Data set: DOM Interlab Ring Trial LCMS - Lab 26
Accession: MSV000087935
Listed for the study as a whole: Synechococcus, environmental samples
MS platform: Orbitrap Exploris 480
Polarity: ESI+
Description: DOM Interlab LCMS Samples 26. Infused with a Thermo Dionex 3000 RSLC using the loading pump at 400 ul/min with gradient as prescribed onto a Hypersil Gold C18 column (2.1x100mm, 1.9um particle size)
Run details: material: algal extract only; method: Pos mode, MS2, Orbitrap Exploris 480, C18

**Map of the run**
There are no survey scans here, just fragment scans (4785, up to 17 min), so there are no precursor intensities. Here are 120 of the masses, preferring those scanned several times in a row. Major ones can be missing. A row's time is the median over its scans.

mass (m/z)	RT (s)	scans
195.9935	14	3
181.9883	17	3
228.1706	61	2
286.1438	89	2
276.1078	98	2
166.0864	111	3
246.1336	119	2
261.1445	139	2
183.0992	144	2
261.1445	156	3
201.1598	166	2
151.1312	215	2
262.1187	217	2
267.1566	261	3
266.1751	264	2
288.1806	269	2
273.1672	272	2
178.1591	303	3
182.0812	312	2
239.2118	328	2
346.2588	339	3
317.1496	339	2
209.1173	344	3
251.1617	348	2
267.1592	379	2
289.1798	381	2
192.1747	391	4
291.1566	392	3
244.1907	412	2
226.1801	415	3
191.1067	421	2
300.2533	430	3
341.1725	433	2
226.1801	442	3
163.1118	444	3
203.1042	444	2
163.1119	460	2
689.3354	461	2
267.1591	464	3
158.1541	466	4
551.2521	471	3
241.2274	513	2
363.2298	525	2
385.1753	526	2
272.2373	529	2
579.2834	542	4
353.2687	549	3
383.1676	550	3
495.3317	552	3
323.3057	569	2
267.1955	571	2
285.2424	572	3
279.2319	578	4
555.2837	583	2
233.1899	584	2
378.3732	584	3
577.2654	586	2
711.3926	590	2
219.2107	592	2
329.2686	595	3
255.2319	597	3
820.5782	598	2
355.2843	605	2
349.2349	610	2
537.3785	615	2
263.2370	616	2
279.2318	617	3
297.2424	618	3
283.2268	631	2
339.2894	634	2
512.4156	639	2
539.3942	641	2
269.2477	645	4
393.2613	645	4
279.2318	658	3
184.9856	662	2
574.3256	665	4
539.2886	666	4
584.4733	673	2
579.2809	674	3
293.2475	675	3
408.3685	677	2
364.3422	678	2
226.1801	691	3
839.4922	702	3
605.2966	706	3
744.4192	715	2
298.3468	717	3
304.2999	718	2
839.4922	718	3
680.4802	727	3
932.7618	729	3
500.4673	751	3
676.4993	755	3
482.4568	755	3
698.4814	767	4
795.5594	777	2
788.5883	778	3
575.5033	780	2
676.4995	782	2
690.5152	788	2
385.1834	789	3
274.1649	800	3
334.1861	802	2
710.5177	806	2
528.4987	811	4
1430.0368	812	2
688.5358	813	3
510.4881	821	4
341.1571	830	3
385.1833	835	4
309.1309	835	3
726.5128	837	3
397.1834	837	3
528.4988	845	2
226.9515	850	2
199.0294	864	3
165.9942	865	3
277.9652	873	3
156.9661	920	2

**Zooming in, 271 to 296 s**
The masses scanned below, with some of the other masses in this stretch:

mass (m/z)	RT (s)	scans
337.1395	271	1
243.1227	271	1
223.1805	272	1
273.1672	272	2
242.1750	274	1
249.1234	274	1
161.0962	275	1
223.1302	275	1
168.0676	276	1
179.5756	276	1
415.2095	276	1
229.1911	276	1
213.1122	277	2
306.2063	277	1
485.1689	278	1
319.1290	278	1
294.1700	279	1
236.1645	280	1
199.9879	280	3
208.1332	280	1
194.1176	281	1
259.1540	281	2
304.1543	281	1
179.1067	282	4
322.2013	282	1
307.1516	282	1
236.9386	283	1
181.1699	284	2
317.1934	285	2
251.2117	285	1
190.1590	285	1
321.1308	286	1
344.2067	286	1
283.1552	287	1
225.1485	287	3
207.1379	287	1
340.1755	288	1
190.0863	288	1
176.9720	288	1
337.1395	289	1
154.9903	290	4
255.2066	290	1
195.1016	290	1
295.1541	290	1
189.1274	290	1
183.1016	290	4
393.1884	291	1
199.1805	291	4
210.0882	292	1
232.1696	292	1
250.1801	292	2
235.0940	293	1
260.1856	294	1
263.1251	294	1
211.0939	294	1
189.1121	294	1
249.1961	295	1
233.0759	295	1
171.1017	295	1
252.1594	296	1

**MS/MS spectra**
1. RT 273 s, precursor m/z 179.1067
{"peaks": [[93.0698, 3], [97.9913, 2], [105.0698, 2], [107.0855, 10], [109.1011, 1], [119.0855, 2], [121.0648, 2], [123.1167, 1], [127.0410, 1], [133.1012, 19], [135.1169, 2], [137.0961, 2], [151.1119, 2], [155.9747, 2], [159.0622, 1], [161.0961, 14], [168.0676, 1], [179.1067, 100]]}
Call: Ion formula C11H15O2+; adduct and structure open. Confidence 1.00.
Annotated peaks:
93.0698 C7H9+
105.0698 C8H9+
107.0855 C8H11+
109.1011 C8H13+
119.0855 C9H11+
121.0648 C8H9O+
123.1167 C9H15+
133.1012 C10H13+
135.1169 C10H15+
137.0961 C9H13O+
151.1119 C10H15O+
161.0961 C11H13O+
179.1067 precursor

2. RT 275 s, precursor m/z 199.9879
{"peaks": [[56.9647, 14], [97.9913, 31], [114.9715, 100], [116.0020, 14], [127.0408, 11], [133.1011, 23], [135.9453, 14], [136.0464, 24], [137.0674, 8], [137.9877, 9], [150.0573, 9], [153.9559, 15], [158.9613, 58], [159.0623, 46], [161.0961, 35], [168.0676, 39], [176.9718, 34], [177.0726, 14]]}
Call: Likely inorganic or metal-containing ion. A better scan would help confirm this. Confidence 0.78.

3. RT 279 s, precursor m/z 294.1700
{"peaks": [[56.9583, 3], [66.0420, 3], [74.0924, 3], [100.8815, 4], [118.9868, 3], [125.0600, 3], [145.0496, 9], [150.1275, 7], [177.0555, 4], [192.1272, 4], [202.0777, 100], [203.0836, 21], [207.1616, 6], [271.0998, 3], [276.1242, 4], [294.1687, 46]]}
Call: Ion formula probably C16H24NO4+. This spectrum alone may not be enough to confirm it. Some main peaks are unassigned, so the spectrum may be mixed.

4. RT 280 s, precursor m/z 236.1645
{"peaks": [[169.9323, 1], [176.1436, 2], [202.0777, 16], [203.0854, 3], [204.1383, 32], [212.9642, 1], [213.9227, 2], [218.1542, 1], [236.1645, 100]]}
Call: Likely formula C14H21NO2 ([M+H]+, ion C14H22NO2+). Confidence 0.74.
Annotated peaks:
176.1436 C12H18N+
204.1383 C13H18NO+
236.1645 precursor

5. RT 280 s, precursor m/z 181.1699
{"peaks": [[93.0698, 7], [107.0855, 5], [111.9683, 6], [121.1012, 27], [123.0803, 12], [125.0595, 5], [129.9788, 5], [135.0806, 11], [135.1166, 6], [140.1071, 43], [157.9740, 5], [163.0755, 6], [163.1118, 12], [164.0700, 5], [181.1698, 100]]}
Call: Ion formula C11H21N2+; adduct and structure open. Another ion of the same compound would help confirm this.

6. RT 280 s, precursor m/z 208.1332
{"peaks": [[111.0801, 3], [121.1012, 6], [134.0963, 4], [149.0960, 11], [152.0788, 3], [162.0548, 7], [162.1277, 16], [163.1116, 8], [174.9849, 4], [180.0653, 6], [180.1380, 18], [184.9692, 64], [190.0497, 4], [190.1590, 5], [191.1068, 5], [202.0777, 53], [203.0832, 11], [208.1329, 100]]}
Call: Ion formula C12H18NO2+; adduct and structure open. Another ion of the same compound would help confirm this.

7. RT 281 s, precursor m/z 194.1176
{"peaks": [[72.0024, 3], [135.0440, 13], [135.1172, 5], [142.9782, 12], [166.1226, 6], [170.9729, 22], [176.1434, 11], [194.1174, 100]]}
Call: Likely formula C11H15NO2 ([M+H]+, ion C11H16NO2+).

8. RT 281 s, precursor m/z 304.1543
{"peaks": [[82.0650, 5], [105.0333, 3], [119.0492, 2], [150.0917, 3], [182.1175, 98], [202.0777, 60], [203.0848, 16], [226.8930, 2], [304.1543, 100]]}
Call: Tentatively Cocaine, COC(=O)C1C(OC(=O)c2ccccc2)CC2CCC1N2C or a related isomer (C17H21NO4, [M+H]+). Confidence 0.69.
Possible structures for C17H21NO4 [M+H]+ (probability):
Cocaine, COC(=O)C1C(OC(=O)c2ccccc2)CC2CCC1N2C, p=0.46
CCOC(=O)C1C2CCC(CC1OC(=O)c1ccccc1)N2, p=0.08
COC(=O)C1(OC(=O)c2ccccc2)CC2CCC(C1)N2C, p=0.05
COC(=O)C1CC(OC(=O)c2ccccc2)C2CCC1N2C, p=0.04
other, p=0.37
Annotated peaks:
82.0650 C5H8N+
182.1175 C10H16NO2+
304.1543 precursor

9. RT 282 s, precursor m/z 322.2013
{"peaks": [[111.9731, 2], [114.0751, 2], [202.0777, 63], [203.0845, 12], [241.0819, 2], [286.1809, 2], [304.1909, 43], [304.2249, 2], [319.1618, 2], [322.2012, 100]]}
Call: Precursor loses H2O to 304.1909. Tentative formulas, best first: C18H28NO4+ 0.84. If right, neutral C18H27NO4, [M+H]+. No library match.

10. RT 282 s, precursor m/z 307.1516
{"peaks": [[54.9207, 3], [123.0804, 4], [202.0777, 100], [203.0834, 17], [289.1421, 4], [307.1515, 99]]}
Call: Ion formula probably C15H24NaO5+.

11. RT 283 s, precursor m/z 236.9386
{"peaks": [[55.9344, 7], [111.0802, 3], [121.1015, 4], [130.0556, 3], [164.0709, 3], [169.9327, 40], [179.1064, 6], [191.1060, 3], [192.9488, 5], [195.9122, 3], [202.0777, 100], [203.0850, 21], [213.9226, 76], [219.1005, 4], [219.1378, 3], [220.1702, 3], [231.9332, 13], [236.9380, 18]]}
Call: Likely inorganic or metal-containing ion. Confidence 0.80.

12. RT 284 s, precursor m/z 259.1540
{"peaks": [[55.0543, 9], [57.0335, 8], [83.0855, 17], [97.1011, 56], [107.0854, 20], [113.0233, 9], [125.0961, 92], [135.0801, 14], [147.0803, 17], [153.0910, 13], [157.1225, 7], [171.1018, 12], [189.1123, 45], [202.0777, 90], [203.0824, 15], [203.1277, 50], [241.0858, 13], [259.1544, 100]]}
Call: Precursor loses C6H10O5 to 97.1011. Small ions: 171.1018 C9H15O3+, 157.1225 C9H17O2+, 153.0910 C9H13O2+, 125.0961 C8H13O+, 113.0233 C5H5O3+, 107.0854 C8H11+, 97.1011 C7H13+, 83.0855 C6H11+, 57.0335 C3H5O+, 55.0543 C4H7+. Formula: undetermined. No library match.

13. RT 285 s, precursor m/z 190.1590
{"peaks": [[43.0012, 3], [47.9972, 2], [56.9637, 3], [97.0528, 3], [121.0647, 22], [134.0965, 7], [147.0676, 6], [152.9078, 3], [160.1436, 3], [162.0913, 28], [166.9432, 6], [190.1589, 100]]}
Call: Precursor loses C4H8 to 134.0965. Small ions: 134.0965 C9H12N+. Formula: undetermined. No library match.

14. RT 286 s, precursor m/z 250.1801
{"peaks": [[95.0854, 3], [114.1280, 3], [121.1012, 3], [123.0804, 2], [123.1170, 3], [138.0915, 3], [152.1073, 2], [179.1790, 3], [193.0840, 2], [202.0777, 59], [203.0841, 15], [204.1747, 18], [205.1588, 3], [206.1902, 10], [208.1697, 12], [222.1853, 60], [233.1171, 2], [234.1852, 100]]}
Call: Ion formula C15H24NO2+; adduct and structure open.

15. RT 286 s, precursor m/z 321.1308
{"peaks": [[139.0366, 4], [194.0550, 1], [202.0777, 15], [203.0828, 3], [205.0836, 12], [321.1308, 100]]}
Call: Likely formula C15H22O6 ([M+Na]+, ion C15H22NaO6+).

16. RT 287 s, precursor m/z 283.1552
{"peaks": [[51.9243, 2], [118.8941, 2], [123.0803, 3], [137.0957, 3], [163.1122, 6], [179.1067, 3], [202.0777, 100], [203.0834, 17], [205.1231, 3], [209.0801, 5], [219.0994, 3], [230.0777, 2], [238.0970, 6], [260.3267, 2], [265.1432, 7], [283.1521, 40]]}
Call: Tentative formulas, best first: C16H19N4O+ 0.95. If right, neutral C16H18N4O, [M+H]+. If C16H19N4O+: fragments: 238.0970 C14H12N3O+, 163.1122 C11H15O+. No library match.

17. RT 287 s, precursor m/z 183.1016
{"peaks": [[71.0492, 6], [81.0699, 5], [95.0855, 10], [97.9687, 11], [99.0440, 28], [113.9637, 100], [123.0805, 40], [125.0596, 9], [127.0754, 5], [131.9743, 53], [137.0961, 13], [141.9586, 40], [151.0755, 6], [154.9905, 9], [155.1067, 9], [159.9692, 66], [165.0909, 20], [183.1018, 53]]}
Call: Ion formula C10H15O3+; adduct and structure open. A better scan would help confirm this. Some main peaks are unassigned, so the spectrum may be mixed.

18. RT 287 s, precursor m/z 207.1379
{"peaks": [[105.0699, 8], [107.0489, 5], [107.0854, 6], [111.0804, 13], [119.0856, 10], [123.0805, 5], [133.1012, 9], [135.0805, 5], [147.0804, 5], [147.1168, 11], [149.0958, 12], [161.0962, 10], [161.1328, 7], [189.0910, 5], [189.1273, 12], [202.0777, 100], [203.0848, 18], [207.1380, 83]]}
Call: Likely formula C13H18O2 ([M+H]+, ion C13H19O2+).

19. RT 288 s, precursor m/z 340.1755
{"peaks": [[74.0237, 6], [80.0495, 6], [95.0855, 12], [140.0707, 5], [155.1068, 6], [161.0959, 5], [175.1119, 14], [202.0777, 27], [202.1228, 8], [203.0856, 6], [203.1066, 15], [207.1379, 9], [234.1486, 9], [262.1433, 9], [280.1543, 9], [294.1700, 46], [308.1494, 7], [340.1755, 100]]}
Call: Likely formula C17H25NO6 ([M+H]+, ion C17H26NO6+). Confidence 0.97. Class: Carboxylic acids and derivatives.
Annotated peaks:
74.0237 C2H4NO2+
80.0495 C5H6N+
95.0855 C7H11+
140.0707 C7H10NO2+
155.1068 C9H15O2+
161.0959 C11H13O+
175.1119 C12H15O+
202.1228 C13H16NO+
203.1066 C13H15O2+
207.1379 C13H19O2+
234.1486 C14H20NO2+
262.1433 C15H20NO3+
280.1543 C15H22NO4+
294.1700 C16H24NO4+
308.1494 C16H22NO5+
340.1755 precursor

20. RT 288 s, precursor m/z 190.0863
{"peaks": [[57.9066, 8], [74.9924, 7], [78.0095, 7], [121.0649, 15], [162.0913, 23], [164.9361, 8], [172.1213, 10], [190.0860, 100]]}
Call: Likely formula C11H11NO2 ([M+H]+, ion C11H12NO2+). Confidence 0.87.
Possible structures for C11H11NO2 [M+H]+ (probability):
1-(4-Methylphenyl)pyrrolidine-2,5-dione, Cc1ccc(N2C(=O)CCC2=O)cc1, p=0.20
5-ethyl-7-methyl-1H-indole-2,3-dione, CCc1cc(C)c2c(c1)C(=O)C(=O)N2, p=0.09
other, p=0.71
Annotated peaks:
121.0649 C8H9O+
162.0913 C10H12NO+
190.0860 precursor

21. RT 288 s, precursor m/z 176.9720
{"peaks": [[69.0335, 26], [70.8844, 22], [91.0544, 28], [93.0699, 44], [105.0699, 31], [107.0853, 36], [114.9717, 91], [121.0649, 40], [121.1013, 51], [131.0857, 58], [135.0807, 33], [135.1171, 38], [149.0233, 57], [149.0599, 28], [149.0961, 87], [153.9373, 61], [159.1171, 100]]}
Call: Formula: undetermined. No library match.

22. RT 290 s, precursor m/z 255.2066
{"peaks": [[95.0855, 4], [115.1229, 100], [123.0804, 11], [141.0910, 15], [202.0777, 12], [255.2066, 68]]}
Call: Ion formula C14H27N2O2+; adduct and structure open. Confidence 0.99.
Annotated peaks:
95.0855 C7H11+
115.1229 C6H15N2+
123.0804 C8H11O+
141.0910 C8H13O2+
255.2066 precursor

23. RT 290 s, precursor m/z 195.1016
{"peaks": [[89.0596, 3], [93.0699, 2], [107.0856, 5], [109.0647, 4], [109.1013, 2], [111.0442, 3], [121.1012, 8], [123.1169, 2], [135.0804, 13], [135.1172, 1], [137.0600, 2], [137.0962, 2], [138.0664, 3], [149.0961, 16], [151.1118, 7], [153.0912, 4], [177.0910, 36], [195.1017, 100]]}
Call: Likely formula C11H14O3 ([M+H]+, ion C11H15O3+). Confidence 0.92.
Possible structures for C11H14O3 [M+H]+ (probability):
Dehydrololiolide, (R)-, CC1(C)CC(=O)CC2(C)OC(=O)C=C12, p=0.27
other, p=0.73
Annotated peaks:
93.0699 C7H9+
107.0856 C8H11+
109.0647 C7H9O+
109.1013 C8H13+
111.0442 C6H7O2+
121.1012 C9H13+
123.1169 C9H15+
135.0804 C9H11O+
137.0600 C8H9O2+
137.0962 C9H13O+
149.0961 C10H13O+
151.1118 C10H15O+
153.0912 C9H13O2+
177.0910 C11H13O2+
195.1017 precursor

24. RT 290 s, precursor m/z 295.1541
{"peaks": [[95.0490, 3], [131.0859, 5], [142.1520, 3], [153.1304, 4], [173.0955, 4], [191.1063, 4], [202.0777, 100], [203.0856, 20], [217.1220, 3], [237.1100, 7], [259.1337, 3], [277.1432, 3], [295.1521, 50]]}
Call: Tentative formulas, best first: C16H23O5+ 0.28. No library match.

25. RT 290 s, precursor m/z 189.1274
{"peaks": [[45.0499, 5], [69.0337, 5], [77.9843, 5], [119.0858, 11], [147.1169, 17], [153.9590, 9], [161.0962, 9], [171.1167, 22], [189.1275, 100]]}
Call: Ion formula C13H17O+; adduct and structure open. Confidence 0.95.
Annotated peaks:
69.0337 C4H5O+
119.0858 C9H11+
147.1169 C11H15+
161.0962 C11H13O+
171.1167 C13H15+
189.1275 precursor

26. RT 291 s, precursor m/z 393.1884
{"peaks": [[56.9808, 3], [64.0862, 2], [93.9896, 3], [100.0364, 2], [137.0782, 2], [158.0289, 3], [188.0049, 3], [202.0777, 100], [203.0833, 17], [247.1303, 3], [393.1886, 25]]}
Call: Tentative formulas, best first: C19H30NaO7+ 0.32. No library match.

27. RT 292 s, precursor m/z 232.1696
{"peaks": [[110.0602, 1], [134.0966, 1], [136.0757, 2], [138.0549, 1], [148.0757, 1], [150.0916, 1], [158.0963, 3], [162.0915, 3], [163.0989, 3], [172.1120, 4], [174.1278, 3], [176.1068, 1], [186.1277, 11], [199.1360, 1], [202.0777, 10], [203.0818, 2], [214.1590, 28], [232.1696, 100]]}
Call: Likely formula C15H21NO ([M+H]+, ion C15H22NO+). Confidence 0.90.
Annotated peaks:
110.0602 C6H8NO+
134.0966 C9H12N+
136.0757 C8H10NO+
158.0963 C11H12N+
162.0915 C10H12NO+
172.1120 C12H14N+
174.1278 C12H16N+
186.1277 C13H16N+
214.1590 C15H20N+
232.1696 precursor

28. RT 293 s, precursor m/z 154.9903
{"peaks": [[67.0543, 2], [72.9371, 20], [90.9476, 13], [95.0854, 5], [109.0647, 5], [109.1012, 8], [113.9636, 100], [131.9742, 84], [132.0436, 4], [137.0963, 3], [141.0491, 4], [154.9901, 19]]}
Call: Likely inorganic or metal-containing ion. Confidence 0.80.

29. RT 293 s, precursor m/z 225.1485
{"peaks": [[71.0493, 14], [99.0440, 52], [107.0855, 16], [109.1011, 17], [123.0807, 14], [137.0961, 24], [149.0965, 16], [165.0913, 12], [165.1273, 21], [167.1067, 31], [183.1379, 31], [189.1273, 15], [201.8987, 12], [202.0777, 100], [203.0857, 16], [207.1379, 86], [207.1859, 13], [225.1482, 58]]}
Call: Likely formula C13H20O3 ([M+H]+, ion C13H21O3+). Confidence 0.96.
Annotated peaks:
71.0493 C4H7O+
99.0440 C5H7O2+
107.0855 C8H11+
109.1011 C8H13+
123.0807 C8H11O+
137.0961 C9H13O+
149.0965 C10H13O+
165.0913 C10H13O2+
165.1273 C11H17O+
167.1067 C10H15O2+
183.1379 C11H19O2+
189.1273 C13H17O+
207.1379 C13H19O2+
225.1482 precursor

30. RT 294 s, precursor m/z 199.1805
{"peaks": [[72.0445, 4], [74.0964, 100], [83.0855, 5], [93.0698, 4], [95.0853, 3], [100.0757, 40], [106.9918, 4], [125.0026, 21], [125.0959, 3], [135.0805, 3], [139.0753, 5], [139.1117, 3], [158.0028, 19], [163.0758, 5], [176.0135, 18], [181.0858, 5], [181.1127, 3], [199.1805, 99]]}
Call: Tentatively 3-cyclohexyl-1,1-diethylurea, CCN(CC)C(=O)NC1CCCCC1 or a related isomer (C11H22N2O, [M+H]+). Confidence 0.50. Class: Organic carbonic acids and derivatives.
Possible structures for C11H22N2O [M+H]+ (probability):
3-cyclohexyl-1,1-diethylurea, CCN(CC)C(=O)NC1CCCCC1, p=0.47
other, p=0.53
Annotated peaks:
72.0445 C3H6NO+
74.0964 C4H12N+
83.0855 C6H11+
100.0757 C5H10NO+
199.1805 precursor

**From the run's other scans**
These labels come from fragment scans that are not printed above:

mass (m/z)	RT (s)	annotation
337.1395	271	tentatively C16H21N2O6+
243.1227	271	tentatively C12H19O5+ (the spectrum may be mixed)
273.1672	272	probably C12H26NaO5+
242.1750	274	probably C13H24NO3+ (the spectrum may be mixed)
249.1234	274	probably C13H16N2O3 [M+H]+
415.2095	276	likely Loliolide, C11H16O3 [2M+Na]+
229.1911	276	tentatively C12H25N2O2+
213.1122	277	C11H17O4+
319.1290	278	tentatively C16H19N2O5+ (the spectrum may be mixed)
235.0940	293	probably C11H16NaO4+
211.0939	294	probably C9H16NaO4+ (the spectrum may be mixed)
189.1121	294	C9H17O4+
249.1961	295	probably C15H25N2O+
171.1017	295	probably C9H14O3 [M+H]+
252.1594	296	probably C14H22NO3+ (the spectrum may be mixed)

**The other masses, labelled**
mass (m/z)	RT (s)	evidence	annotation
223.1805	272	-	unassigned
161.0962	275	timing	probably [M+H-2H2O]+ of the molecule that gives 415.2095 (likely Loliolide)
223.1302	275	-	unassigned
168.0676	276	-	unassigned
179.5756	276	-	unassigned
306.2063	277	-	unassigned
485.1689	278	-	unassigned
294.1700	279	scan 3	tentatively C16H24NO4+ (the spectrum may be mixed)
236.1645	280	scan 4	probably C14H21NO2 [M+H]+
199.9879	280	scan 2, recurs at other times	probably an inorganic or metal-containing ion (perhaps background, or a peak's tail)
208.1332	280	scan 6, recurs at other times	probably C12H18NO2+ (perhaps background, or a peak's tail)
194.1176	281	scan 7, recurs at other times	probably C11H15NO2 [M+H]+ (perhaps background, or a peak's tail)
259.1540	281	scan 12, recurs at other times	unassigned (perhaps background, or a peak's tail)
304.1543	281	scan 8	tentatively Cocaine or an isomer, C17H21NO4 [M+H]+
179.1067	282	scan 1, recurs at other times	C11H15O2+ (perhaps background, or a peak's tail)
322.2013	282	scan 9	unassigned
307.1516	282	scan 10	tentatively C15H24NaO5+
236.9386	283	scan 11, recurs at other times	probably an inorganic or metal-containing ion (perhaps background, or a peak's tail)
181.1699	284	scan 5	probably C11H21N2+
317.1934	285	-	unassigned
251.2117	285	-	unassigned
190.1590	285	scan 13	unassigned
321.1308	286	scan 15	probably C15H22O6 [M+Na]+
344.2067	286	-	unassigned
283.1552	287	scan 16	unassigned
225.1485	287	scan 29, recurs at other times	probably C13H20O3 [M+H]+ (perhaps background, or a peak's tail)
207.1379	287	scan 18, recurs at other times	probably C13H18O2 [M+H]+ (perhaps background, or a peak's tail)
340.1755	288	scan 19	probably C17H25NO6 [M+H]+
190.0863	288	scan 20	probably C11H11NO2 [M+H]+
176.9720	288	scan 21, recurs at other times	unassigned (perhaps background, or a peak's tail)
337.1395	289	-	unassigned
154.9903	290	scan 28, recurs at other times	probably an inorganic or metal-containing ion (perhaps background, or a peak's tail)
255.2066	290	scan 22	C14H27N2O2+
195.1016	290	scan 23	probably C11H14O3 [M+H]+
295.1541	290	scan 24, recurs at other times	unassigned (perhaps background, or a peak's tail)
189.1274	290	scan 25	C13H17O+
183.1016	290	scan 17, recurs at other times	probably C10H15O3+ (the spectrum may be mixed) (perhaps background, or a peak's tail)
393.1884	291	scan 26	unassigned
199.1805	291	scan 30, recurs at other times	tentatively 3-cyclohexyl-1,1-diethylurea or an isomer, C11H22N2O [M+H]+ (perhaps background, or a peak's tail)
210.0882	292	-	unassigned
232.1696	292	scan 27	probably C15H21NO [M+H]+
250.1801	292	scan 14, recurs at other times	probably C15H24NO2+ (perhaps background, or a peak's tail)
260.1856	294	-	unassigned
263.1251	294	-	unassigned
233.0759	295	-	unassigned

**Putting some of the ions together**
- At 276 s, 2 masses probably come from one molecule, likely Loliolide (C11H16O3): 415.2095 [2M+Na]+ and 161.0962 [M+H-2H2O]+.